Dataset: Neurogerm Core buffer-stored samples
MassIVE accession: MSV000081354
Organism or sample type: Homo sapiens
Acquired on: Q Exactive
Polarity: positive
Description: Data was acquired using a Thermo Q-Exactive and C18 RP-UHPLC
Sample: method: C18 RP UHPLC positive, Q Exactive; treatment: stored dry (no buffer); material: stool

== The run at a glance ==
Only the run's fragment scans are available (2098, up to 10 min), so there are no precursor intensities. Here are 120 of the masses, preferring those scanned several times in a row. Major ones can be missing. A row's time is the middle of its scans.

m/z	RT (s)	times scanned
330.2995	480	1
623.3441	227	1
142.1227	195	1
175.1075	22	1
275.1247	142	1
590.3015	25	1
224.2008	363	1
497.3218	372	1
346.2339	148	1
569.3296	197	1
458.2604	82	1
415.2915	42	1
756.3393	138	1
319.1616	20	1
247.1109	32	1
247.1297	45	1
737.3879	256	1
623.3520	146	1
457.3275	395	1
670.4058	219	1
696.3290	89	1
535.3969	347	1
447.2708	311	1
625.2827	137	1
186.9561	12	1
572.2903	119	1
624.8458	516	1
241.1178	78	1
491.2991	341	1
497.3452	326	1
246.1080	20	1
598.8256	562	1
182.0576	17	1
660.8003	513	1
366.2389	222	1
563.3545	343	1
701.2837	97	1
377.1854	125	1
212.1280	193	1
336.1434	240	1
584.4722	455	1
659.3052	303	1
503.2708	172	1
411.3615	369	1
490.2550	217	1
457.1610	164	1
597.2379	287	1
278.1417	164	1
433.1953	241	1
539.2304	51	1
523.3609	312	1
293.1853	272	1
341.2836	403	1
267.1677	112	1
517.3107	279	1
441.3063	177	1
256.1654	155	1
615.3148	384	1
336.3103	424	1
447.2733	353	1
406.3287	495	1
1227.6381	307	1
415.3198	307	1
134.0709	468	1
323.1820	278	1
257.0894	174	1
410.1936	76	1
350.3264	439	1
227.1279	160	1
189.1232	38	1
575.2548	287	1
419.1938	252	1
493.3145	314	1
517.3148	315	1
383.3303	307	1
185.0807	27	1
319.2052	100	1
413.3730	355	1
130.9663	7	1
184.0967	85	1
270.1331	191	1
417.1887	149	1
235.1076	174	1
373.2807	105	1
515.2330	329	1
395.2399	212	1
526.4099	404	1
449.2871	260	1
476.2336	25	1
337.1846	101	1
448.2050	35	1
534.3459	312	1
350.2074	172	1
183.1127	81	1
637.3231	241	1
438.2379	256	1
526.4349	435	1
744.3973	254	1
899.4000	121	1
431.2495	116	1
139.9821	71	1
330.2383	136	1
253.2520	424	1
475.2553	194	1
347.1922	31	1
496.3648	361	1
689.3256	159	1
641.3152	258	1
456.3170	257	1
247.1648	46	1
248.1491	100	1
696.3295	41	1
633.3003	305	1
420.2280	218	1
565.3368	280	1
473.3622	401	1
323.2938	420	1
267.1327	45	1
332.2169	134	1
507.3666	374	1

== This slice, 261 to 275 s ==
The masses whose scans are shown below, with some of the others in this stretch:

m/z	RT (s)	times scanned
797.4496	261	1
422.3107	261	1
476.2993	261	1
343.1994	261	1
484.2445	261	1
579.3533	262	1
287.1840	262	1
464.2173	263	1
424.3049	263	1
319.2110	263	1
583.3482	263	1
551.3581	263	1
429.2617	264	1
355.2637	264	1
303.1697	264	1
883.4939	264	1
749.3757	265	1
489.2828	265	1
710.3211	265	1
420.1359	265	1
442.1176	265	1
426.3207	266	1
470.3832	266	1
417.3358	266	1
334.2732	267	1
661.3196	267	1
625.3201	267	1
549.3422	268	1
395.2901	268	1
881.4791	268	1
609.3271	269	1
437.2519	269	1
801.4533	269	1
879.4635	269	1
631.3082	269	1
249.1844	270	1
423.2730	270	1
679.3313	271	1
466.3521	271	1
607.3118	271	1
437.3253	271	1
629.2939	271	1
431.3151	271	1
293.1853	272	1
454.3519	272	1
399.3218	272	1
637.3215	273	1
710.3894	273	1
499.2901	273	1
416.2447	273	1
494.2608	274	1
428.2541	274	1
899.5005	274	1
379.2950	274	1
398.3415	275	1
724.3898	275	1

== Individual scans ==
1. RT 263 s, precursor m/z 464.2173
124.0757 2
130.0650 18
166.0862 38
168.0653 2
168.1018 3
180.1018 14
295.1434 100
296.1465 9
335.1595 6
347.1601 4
Ion C26H30N3O5+, likely [M+H]+ of C26H29N3O5; structure open. (p = 0.75).
Fragment ions: 130.0650 C9H8N+ | 166.0862 C9H12NO2+ | 180.1018 C10H14NO2+ | 295.1434 C18H19N2O2+ (C8H11NO3 lost) | 335.1595 C17H23N2O5+ (C9H7N lost) | 347.1601 C18H23N2O5+ (C8H7N lost)
Possible structures for C26H29N3O5 [M+H]+ (probability): 0.07 Cc1c(O)[nH]c(Cc2[nH]c(Cc3c[nH]c4ccccc34)c(C)c2CCC(=O)O)c1CCC(=O)O (in silico) | 0.06 Cc1c(O)[nH]c(Cc2[nH]c(Cc3cc4ccccc4[nH]3)c(C)c2CCC(=O)O)c1CCC(=O)O (in silico) | 0.87 none of these

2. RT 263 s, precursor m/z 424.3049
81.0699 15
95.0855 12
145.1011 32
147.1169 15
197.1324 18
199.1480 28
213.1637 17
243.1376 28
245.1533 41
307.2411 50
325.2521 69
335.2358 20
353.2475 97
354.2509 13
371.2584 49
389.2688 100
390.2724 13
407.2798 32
Composition C24H42NO5+; not identified further. (p = 1.00).
Fragment ions: 81.0699 C6H9+ | 95.0855 C7H11+ | 145.1011 C11H13+ | 147.1169 C11H15+ | 197.1324 C15H17+ | 199.1480 C15H19+ | 213.1637 C16H21+ | 307.2411 C23H31+ | 325.2521 C23H33O+ | 335.2358 C24H31O+ | 353.2475 C24H33O2+ | 371.2584 C24H35O3+ (2 H2O + NH3 lost) | 389.2688 C24H37O4+ (H2O + NH3 lost) | 407.2798 C24H39O5+ (NH3 lost)

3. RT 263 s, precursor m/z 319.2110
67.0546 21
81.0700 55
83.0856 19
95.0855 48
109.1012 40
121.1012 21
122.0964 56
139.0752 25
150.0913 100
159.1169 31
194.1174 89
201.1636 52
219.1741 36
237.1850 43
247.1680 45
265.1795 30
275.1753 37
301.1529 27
Mass differences fit 3 H2O to 265.1795. Low-mass fragments fit 159.1169 C12H15+, 122.0964 C8H12N+, 121.1012 C9H13+, 109.1012 C8H13+, 95.0855 C7H11+, 83.0856 C6H11+, 81.0700 C6H9+, 67.0546 C5H7+. Formula: undetermined. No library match.

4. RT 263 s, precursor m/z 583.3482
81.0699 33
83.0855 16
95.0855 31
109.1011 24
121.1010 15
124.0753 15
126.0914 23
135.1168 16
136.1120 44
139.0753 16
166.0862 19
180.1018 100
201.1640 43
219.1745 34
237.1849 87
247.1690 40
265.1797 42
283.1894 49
Low-mass fragments fit 136.1120 C9H14N+, 135.1168 C10H15+, 121.1010 C9H13+, 109.1011 C8H13+, 95.0855 C7H11+, 83.0855 C6H11+, 81.0699 C6H9+. Formula: undetermined. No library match.

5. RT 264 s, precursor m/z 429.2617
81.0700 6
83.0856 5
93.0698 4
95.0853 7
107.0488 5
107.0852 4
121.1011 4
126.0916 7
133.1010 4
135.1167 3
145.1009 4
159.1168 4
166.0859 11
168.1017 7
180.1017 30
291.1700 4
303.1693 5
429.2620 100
Low-mass fragments fit 159.1168 C12H15+, 145.1009 C11H13+, 135.1167 C10H15+, 133.1010 C10H13+, 126.0916 C7H12NO+, 121.1011 C9H13+, 107.0852 C8H11+, 95.0853 C7H11+, 93.0698 C7H9+, 83.0856 C6H11+, 81.0700 C6H9+. Formula: undetermined. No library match.

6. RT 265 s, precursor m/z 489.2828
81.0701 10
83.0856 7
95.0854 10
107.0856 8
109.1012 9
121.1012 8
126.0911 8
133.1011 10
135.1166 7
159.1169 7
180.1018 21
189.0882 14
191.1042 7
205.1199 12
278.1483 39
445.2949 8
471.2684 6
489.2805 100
Mass differences fit CO2 to 445.2949. Low-mass fragments fit 159.1169 C12H15+, 135.1166 C10H15+, 133.1011 C10H13+, 121.1012 C9H13+, 109.1012 C8H13+, 107.0856 C8H11+, 95.0854 C7H11+, 83.0856 C6H11+, 81.0701 C6H9+. Formula: undetermined. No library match.

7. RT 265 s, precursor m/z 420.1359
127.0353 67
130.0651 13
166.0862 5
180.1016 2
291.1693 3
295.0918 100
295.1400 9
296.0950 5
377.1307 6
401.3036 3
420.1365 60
Likely Dolutegravir, CC1CCOC2Cn3cc(C(=O)NCc4ccc(F)cc4F)c(=O)c(O)c3C(=O)N12 (C20H19F2N3O5, [M+H]+). (p = 0.85). Class: Pyridines and derivatives.
Fragment ions: 130.0651 C9H8N+ | 166.0862 C9H12NO2+ | 295.0918 C19H13F2O+ (CH7N3O4 lost) | 377.1307 C19H19F2N2O4+ (HNCO lost) | 420.1365 precursor
Possible structures for C20H19F2N3O5 [M+H]+ (probability): 0.85 Dolutegravir, CC1CCOC2Cn3cc(C(=O)NCc4ccc(F)cc4F)c(=O)c(O)c3C(=O)N12 | 0.05 COc1c2n(cc(C(=O)NCc3ccc(F)cc3F)c1=O)CC1OCC(C)N1C2=O | 0.10 none of these

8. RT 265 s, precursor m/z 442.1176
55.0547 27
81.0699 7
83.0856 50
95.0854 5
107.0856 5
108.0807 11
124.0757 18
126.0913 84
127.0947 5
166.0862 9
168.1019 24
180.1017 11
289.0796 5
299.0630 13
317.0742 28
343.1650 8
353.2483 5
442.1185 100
[M+Na]+ of C20H19F2N3O5; probably Dolutegravir, CC1CCOC2Cn3cc(C(=O)NCc4ccc(F)cc4F)c(=O)c(O)c3C(=O)N12 or a near isomer. (p = 0.78).
Fragment ions: 55.0547 C4H7+ | 81.0699 C6H9+ | 83.0856 C6H11+ | 95.0854 C7H11+ | 108.0807 C7H10N+ | 124.0757 C7H10NO+ | 126.0913 C7H12NO+ | 166.0862 C9H12NO2+ | 168.1019 C9H14NO2+ | 180.1017 C10H14NO2+ | 442.1185 precursor
Possible structures for C20H19F2N3O5 [M+Na]+ (probability): 0.44 Dolutegravir, CC1CCOC2Cn3cc(C(=O)NCc4ccc(F)cc4F)c(=O)c(O)c3C(=O)N12 | 0.03 COc1c2n(cc(C(=O)NCc3ccc(F)cc3F)c1=O)CC1OCC(C)N1C2=O | 0.53 none of these

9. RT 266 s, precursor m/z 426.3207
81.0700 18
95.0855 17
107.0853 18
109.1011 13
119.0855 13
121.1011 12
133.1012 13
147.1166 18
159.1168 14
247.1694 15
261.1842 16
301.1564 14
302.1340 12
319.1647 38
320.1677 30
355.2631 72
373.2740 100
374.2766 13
Ion C24H44NO5+, likely [M+NH4]+ of C24H40O5; structure open. (p = 0.94). Class: Steroids and steroid derivatives.
Fragment ions: 81.0700 C6H9+ | 95.0855 C7H11+ | 107.0853 C8H11+ | 109.1011 C8H13+ | 119.0855 C9H11+ | 121.1011 C9H13+ | 133.1012 C10H13+ | 147.1166 C11H15+ | 159.1168 C12H15+ | 355.2631 C24H35O2+ | 373.2740 C24H37O3+ (2 H2O + NH3 lost)
Possible structures for C24H40O5 [M+NH4]+ (probability): 0.26 cholic acid, CC(CCC(=O)O)C1CCC2C3C(O)CC4CC(O)CCC4(C)C3CC(O)C12C | 0.06 CC(CCC(=O)O)C1CC(O)C2C3CCC4CC(O)CCC4(C)C3C(O)CC12C | 0.05 CC(CCC(=O)O)C1C(O)CC2C3C(O)CC4CCCCC4(C)C3CC(O)C21C | 0.05 avicholic acid, CC(CCC(=O)O)C1C(O)CC2C3C(O)CC4CC(O)CCC4(C)C3CCC21C | 0.03 CC(CCC(=O)O)C1CCC2C3C(O)CC4CC(O)CCC4(C)C3C(O)CC12C | 0.55 none of these

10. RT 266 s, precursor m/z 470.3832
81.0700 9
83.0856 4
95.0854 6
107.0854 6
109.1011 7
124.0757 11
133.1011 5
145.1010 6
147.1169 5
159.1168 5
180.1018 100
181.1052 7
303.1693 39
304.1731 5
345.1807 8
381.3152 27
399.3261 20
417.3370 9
Tentative composition C27H52NO5+. (p = 0.88).
Fragment ions: 81.0700 C6H9+ | 83.0856 C6H11+ | 95.0854 C7H11+ | 107.0854 C8H11+ | 109.1011 C8H13+ | 133.1011 C10H13+ | 145.1010 C11H13+ | 147.1169 C11H15+ | 159.1168 C12H15+ | 180.1018 C10H14NO2+ | 381.3152 C27H41O+ | 399.3261 C27H43O2+ | 417.3370 C27H45O3+ (2 H2O + NH3 lost)

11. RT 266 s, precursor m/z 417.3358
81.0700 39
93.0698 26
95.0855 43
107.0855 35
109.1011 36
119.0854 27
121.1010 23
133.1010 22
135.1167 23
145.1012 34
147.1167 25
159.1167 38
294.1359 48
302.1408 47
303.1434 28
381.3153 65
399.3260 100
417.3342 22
Ion C27H45O3+, likely [M+H-2H2O]+ of C27H48O5; structure open. (p = 0.86). Class: Steroids and steroid derivatives.
Fragment ions: 81.0700 C6H9+ | 93.0698 C7H9+ | 95.0855 C7H11+ | 107.0855 C8H11+ | 109.1011 C8H13+ | 119.0854 C9H11+ | 121.1010 C9H13+ | 133.1010 C10H13+ | 135.1167 C10H15+ | 145.1012 C11H13+ | 147.1167 C11H15+ | 159.1167 C12H15+ | 381.3153 C27H41O+ (2 H2O lost) | 399.3260 C27H43O2+ (H2O lost) | 417.3342 precursor
Possible structures for C27H48O5 [M+H-2H2O]+ (probability): 0.06 CC(CO)CC(O)CC(C)C1CCC2C3C(O)CC4CC(O)CCC4(C)C3CC(O)C12C | 0.05 Latimerol, CC(CCCC(CO)CO)C1CCC2C3C(O)CC4CC(O)CCC4(C)C3CC(O)C12C | 0.04 5beta-Bufol, CC(CCCC(C)(O)CO)C1CCC2C3C(O)CC4CC(O)CCC4(C)C3CC(O)C12C | 0.85 none of these

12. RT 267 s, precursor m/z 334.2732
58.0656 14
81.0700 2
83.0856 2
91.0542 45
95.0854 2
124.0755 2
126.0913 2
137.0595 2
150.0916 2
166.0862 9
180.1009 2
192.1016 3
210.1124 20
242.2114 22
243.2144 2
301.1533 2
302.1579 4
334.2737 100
Ion C21H36NO2+, likely [M]+ of C21H36NO2; structure open. (p = 0.92). Class: Benzene and substituted derivatives.
Fragment ions: 58.0656 C3H8N+ | 83.0856 C6H11+ | 91.0542 C7H7+ | 95.0854 C7H11+ | 126.0913 C7H12NO+ | 137.0595 C8H9O2+ (C13H27N lost) | 150.0916 C9H12NO+ (C12H24O lost) | 166.0862 C9H12NO2+ (C12H24 lost) | 192.1016 C11H14NO2+ (C10H22 lost) | 242.2114 C14H28NO2+ (C7H8 lost) | 334.2737 precursor
Possible structures for C21H36NO2 [M]+ (probability): 0.18 C[N+](C)(CCCCCCCCCCCC(=O)O)Cc1ccccc1 (in silico) | 0.82 none of these

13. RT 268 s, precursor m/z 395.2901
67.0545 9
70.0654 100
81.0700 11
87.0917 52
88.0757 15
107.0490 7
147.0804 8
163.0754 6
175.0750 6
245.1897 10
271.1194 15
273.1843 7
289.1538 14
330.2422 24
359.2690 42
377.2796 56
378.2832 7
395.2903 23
Composition C22H39N2O4+; not identified further. (p = 0.99).
Fragment ions: 67.0545 C5H7+ | 70.0654 C4H8N+ | 81.0700 C6H9+ | 87.0917 C4H11N2+ | 88.0757 C4H10NO+ | 107.0490 C7H7O+ | 147.0804 C10H11O+ | 163.0754 C10H11O2+ | 175.0750 C11H11O2+ | 245.1897 C17H25O+ (C5H14N2O3 lost) | 330.2422 C21H32NO2+ | 359.2690 C22H35N2O2+ (2 H2O lost) | 377.2796 C22H37N2O3+ (H2O lost) | 395.2903 precursor

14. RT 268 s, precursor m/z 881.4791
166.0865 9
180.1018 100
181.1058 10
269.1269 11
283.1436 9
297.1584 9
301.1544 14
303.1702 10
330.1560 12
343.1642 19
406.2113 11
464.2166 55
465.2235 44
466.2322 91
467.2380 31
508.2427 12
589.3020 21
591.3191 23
Formula: undetermined. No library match.

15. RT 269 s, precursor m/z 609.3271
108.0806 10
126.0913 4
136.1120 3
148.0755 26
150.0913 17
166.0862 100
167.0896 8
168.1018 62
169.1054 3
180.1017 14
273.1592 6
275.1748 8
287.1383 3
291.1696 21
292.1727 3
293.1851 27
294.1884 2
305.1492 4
Composition C33H45N4O7+; not identified further. (p = 0.96).
Fragment ions: 108.0806 C7H10N+ | 148.0755 C9H10NO+ | 150.0913 C9H12NO+ | 166.0862 C9H12NO2+ | 168.1018 C9H14NO2+ | 180.1017 C10H14NO2+ | 273.1592 C16H21N2O2+ | 275.1748 C16H23N2O2+ | 291.1696 C16H23N2O3+ | 293.1851 C16H25N2O3+ | 305.1492 C16H21N2O4+

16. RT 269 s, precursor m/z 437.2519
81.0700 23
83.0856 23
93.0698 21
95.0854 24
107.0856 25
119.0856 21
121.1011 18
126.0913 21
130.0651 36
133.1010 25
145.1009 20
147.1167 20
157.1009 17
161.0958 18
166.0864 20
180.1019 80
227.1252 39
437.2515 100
Low-mass fragments fit 157.1009 C12H13+, 147.1167 C11H15+, 145.1009 C11H13+, 133.1010 C10H13+, 130.0651 C9H8N+, 121.1011 C9H13+, 119.0856 C9H11+, 107.0856 C8H11+, 95.0854 C7H11+, 93.0698 C7H9+, 83.0856 C6H11+, 81.0700 C6H9+. Formula: undetermined. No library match.

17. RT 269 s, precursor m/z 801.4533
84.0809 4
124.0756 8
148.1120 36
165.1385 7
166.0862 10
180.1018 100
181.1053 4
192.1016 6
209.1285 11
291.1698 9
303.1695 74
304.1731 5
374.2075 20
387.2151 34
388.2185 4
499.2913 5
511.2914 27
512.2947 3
Low-mass fragments fit 165.1385 C10H17N2+, 148.1120 C10H14N+. Formula: undetermined. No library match.

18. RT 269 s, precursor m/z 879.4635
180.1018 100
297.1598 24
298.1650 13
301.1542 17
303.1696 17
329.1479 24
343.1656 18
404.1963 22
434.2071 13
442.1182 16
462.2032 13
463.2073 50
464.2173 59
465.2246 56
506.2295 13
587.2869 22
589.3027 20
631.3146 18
Formula: undetermined. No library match.

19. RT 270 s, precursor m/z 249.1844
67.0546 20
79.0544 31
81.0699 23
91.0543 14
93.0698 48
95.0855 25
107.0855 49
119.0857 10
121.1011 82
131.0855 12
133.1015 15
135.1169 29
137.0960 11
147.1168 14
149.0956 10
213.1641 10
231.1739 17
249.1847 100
Composition C16H25O2+; not identified further. (p = 1.00).
Fragment ions: 67.0546 C5H7+ (C11H18O2 lost) | 79.0544 C6H7+ (C10H18O2 lost) | 81.0699 C6H9+ (C10H16O2 lost) | 91.0543 C7H7+ (C9H18O2 lost) | 93.0698 C7H9+ (C9H16O2 lost) | 95.0855 C7H11+ (C9H14O2 lost) | 107.0855 C8H11+ (C8H14O2 lost) | 119.0857 C9H11+ (C7H14O2 lost) | 121.1011 C9H13+ (C7H12O2 lost) | 131.0855 C10H11+ (C6H14O2 lost) | 133.1015 C10H13+ (C6H12O2 lost) | 135.1169 C10H15+ (C6H10O2 lost) | 137.0960 C9H13O+ (C7H12O lost) | 147.1168 C11H15+ (C5H10O2 lost) | 149.0956 C10H13O+ (C6H12O lost) | 213.1641 C16H21+ (2 H2O lost) | 231.1739 C16H23O+ (H2O lost) | 249.1847 precursor

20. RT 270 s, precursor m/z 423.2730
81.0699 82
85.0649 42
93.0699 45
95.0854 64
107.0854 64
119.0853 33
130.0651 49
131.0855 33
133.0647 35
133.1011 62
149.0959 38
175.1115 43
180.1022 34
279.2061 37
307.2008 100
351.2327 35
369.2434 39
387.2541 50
Composition C24H39O6+; not identified further. (p = 1.00).
Fragment ions: 81.0699 C6H9+ | 85.0649 C5H9O+ | 93.0699 C7H9+ | 95.0854 C7H11+ | 107.0854 C8H11+ | 119.0853 C9H11+ | 131.0855 C10H11+ | 133.0647 C9H9O+ | 133.1011 C10H13+ | 149.0959 C10H13O+ | 175.1115 C12H15O+ | 351.2327 C24H31O2+ | 369.2434 C24H33O3+ (3 H2O lost) | 387.2541 C24H35O4+ (2 H2O lost)

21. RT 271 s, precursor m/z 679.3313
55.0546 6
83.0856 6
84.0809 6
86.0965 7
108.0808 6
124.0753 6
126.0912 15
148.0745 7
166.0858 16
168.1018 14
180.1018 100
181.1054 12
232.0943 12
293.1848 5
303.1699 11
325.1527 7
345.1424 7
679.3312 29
Tentative composition C34H48N4NaO9+. This ion alone may not settle the call. (p = 0.57).
Fragment ions: 55.0546 C4H7+ | 83.0856 C6H11+ | 84.0809 C5H10N+ | 86.0965 C5H12N+ | 108.0808 C7H10N+ | 124.0753 C7H10NO+ | 126.0912 C7H12NO+ | 166.0858 C9H12NO2+ | 168.1018 C9H14NO2+ | 180.1018 C10H14NO2+ | 232.0943 C11H15NNaO3+ | 303.1699 C17H23N2O3+ | 679.3312 precursor

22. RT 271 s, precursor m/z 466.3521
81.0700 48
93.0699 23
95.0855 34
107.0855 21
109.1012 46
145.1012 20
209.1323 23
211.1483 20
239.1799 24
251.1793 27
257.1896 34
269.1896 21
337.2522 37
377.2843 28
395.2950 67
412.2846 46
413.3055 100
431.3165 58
Ion C27H48NO5+, likely [M+NH4]+ of C27H44O5; structure open. (p = 0.93). Class: Steroids and steroid derivatives.
Fragment ions: 81.0700 C6H9+ | 93.0699 C7H9+ | 95.0855 C7H11+ | 107.0855 C8H11+ | 109.1012 C8H13+ | 145.1012 C11H13+ | 209.1323 C16H17+ | 211.1483 C16H19+ | 239.1799 C18H23+ | 251.1793 C19H23+ | 337.2522 C24H33O+ | 377.2843 C27H37O+ | 395.2950 C27H39O2+ | 413.3055 C27H41O3+ (2 H2O + NH3 lost) | 431.3165 C27H43O4+ (H2O + NH3 lost)
Possible structures for C27H44O5 [M+NH4]+ (probability): 0.07 7beta,12alpha-Dihydroxy-3-oxo-5beta-cholestan-26-oic acid, CC(CCCC(C)C1CCC2C3C(O)CC4CC(=O)CCC4(C)C3CC(O)C12C)C(=O)O | 0.03 2-Deoxyecdysone, CC(C(O)CCC(C)(C)O)C1CCC2(O)C3=CC(=O)C4CC(O)CCC4(C)C3CCC12C | 0.90 none of these

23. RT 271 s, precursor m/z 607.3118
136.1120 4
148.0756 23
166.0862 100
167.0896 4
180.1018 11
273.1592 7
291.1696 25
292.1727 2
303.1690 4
Tentative composition C33H43N4O7+. (p = 0.88).
Fragment ions: 136.1120 C9H14N+ | 148.0756 C9H10NO+ | 166.0862 C9H12NO2+ | 180.1018 C10H14NO2+ | 273.1592 C16H21N2O2+ | 291.1696 C16H23N2O3+

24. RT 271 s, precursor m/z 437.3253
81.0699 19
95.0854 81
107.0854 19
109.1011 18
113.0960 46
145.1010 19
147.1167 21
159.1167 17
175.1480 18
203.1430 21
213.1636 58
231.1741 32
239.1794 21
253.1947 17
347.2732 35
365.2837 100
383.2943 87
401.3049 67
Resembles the [M+H-H2O]+ spectrum of a known compound (CC(CCC(O)CCO)C1CCC2C3C(O)CC4CC(O)CCC4(C)C3CC(O)C12C, m/z 421.3312); the precursor differs by +O. Ion formula C26H45O5+. The formula is firmer than the structure.
Fragment ions: 95.0854 C7H11+ | 107.0854 C8H11+ | 109.1011 C8H13+ | 145.1010 C11H13+ | 147.1167 C11H15+ | 159.1167 C12H15+ | 175.1480 C13H19+ | 203.1430 C14H19O+ | 213.1636 C16H21+ | 231.1741 C16H23O+ | 239.1794 C18H23+ | 365.2837 C26H37O+ | 383.2943 C26H39O2+ (3 H2O lost) | 401.3049 C26H41O3+ (2 H2O lost)

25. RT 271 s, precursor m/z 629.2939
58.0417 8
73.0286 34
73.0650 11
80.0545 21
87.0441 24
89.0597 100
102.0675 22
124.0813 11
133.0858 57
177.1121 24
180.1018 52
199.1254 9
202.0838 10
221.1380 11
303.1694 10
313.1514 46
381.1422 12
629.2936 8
Ion C33H42N4NaO7+, likely [M+Na]+ of C33H42N4O7; structure open. This ion alone may not settle the call. (p = 0.74).
Fragment ions: 73.0286 C3H5O2+ | 73.0650 C4H9O+ | 87.0441 C4H7O2+ | 180.1018 C10H14NO2+ | 202.0838 C10H13NNaO2+ | 629.2936 precursor

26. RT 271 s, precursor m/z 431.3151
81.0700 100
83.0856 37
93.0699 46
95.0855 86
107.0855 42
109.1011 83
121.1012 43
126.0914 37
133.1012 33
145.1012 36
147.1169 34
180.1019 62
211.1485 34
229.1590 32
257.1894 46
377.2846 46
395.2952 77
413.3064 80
Elutes with scan 22, and together they fit one molecule, C27H44O5, as [M+NH4]+ there and [M+H-H2O]+ here. That would make the ion C27H43O4+.
Fragment ions: 81.0700 C6H9+ | 83.0856 C6H11+ | 93.0699 C7H9+ | 95.0855 C7H11+ | 107.0855 C8H11+ | 109.1011 C8H13+ | 121.1012 C9H13+ | 133.1012 C10H13+ | 145.1012 C11H13+ | 147.1169 C11H15+ | 211.1485 C16H19+ | 229.1590 C16H21O+ | 257.1894 C18H25O+ (C9H18O3 lost) | 377.2846 C27H37O+ (3 H2O lost) | 395.2952 C27H39O2+ (2 H2O lost) | 413.3064 C27H41O3+ (H2O lost)

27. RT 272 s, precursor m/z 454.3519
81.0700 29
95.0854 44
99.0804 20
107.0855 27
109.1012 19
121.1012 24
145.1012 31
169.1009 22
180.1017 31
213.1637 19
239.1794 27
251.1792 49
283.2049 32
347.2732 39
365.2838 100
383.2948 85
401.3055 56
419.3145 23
Composition C26H48NO5+; not identified further. (p = 0.97). Class: Steroids and steroid derivatives.
Fragment ions: 81.0700 C6H9+ | 95.0854 C7H11+ | 99.0804 C6H11O+ | 107.0855 C8H11+ | 109.1012 C8H13+ | 121.1012 C9H13+ | 145.1012 C11H13+ | 169.1009 C13H13+ | 180.1017 C10H14NO2+ | 213.1637 C16H21+ | 239.1794 C18H23+ | 365.2838 C26H37O+ | 383.2948 C26H39O2+ | 401.3055 C26H41O3+ (2 H2O + NH3 lost) | 419.3145 C26H43O4+ (H2O + NH3 lost)

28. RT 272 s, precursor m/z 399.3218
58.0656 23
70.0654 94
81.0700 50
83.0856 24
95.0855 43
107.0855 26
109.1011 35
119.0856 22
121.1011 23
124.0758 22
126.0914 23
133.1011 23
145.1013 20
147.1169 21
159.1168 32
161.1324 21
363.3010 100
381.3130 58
Ion C22H43N2O4+, likely [M+H]+ of C22H42N2O4; structure open. (p = 0.89).
Fragment ions: 58.0656 C3H8N+ | 70.0654 C4H8N+ | 81.0700 C6H9+ | 83.0856 C6H11+ | 95.0855 C7H11+ | 107.0855 C8H11+ | 109.1011 C8H13+ | 119.0856 C9H11+ | 121.1011 C9H13+ | 124.0758 C7H10NO+ | 126.0914 C7H12NO+ | 133.1011 C10H13+ | 145.1013 C11H13+ | 147.1169 C11H15+ | 159.1168 C12H15+ | 161.1324 C12H17+ | 363.3010 C22H39N2O2+ (2 H2O lost) | 381.3130 C22H41N2O3+ (H2O lost)

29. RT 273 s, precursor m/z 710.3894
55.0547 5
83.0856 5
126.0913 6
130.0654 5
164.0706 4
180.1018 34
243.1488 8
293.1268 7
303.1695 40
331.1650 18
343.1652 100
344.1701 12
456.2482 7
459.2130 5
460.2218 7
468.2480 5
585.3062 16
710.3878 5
Tentative composition C41H52N5O6+. (p = 0.53).
Fragment ions: 55.0547 C4H7+ | 83.0856 C6H11+ | 126.0913 C7H12NO+ | 130.0654 C9H8N+ | 164.0706 C9H10NO2+ | 180.1018 C10H14NO2+ | 243.1488 C15H19N2O+ | 303.1695 C17H23N2O3+ | 331.1650 C18H23N2O4+ | 343.1652 C19H23N2O4+ | 456.2482 C25H34N3O5+ | 460.2218 C27H30N3O4+ | 468.2480 C26H34N3O5+ | 585.3062 C34H41N4O5+ (C7H11NO lost) | 710.3878 precursor

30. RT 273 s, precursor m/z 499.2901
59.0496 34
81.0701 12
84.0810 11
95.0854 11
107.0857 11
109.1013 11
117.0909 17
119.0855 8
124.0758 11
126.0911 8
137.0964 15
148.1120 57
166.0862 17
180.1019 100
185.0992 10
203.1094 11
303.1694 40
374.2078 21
Low-mass fragments fit 148.1120 C10H14N+, 137.0964 C9H13O+, 119.0855 C9H11+, 109.1013 C8H13+, 107.0857 C8H11+, 95.0854 C7H11+, 84.0810 C5H10N+, 81.0701 C6H9+, 59.0496 C3H7O+. Formula: undetermined. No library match.

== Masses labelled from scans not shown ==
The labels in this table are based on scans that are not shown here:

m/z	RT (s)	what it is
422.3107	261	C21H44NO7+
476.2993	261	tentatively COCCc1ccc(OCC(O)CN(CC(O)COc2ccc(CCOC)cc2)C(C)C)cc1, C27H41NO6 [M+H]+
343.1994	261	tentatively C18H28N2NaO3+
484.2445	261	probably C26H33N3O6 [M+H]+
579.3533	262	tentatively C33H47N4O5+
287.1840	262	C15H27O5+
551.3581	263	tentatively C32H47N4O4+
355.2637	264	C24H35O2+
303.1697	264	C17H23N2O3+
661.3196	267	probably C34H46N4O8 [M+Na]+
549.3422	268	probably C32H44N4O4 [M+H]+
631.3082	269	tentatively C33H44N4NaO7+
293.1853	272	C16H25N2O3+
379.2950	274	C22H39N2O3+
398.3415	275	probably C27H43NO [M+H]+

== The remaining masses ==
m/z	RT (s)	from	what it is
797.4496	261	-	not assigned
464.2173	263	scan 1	probably C26H29N3O5 [M+H]+
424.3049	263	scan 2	C24H42NO5+
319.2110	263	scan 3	not assigned
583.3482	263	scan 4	not assigned
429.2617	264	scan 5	not assigned
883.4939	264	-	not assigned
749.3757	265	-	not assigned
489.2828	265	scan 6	not assigned
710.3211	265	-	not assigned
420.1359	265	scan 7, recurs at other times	likely Dolutegravir, C20H19F2N3O5 [M+H]+ (perhaps background, or a peak's tail)
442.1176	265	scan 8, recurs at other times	likely Dolutegravir or an isomer, C20H19F2N3O5 [M+Na]+ (perhaps background, or a peak's tail)
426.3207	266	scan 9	probably C24H40O5 [M+NH4]+
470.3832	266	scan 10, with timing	probably [M+NH4]+ of the molecule that gives 417.3358 (C27H48O5)
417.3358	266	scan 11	probably C27H48O5 [M+H-2H2O]+
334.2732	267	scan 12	probably C21H36NO2 [M]+
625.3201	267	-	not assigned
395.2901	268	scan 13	C22H39N2O4+
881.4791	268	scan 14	not assigned
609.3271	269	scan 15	C33H45N4O7+
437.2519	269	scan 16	not assigned
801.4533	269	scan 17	not assigned
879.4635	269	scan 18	not assigned
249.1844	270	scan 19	C16H25O2+
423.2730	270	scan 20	C24H39O6+
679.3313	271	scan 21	tentatively C34H48N4NaO9+
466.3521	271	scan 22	probably C27H44O5 [M+NH4]+
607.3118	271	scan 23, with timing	probably [M+H]+ of the molecule that gives 629.2939 (C33H42N4O7)
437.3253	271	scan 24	C26H45O5+
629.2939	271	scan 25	probably C33H42N4O7 [M+Na]+
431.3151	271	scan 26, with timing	probably [M+H-H2O]+ of the molecule that gives 466.3521 (C27H44O5)
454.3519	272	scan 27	C26H48NO5+
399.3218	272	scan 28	probably C22H42N2O4 [M+H]+
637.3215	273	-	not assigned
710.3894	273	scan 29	tentatively C41H52N5O6+
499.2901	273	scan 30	not assigned
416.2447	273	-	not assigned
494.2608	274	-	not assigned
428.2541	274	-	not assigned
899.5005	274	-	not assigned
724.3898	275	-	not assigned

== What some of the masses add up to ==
- At 266 s, 2 masses probably come from one molecule, C27H48O5: 417.3358 [M+H-2H2O]+ and 470.3832 [M+NH4]+.
- At 271 s, 2 masses probably come from one molecule, C27H44O5: 466.3521 [M+NH4]+ and 431.3151 [M+H-H2O]+.
- At 271 s, 2 masses probably come from one molecule, C33H42N4O7: 629.2939 [M+Na]+ and 607.3118 [M+H]+.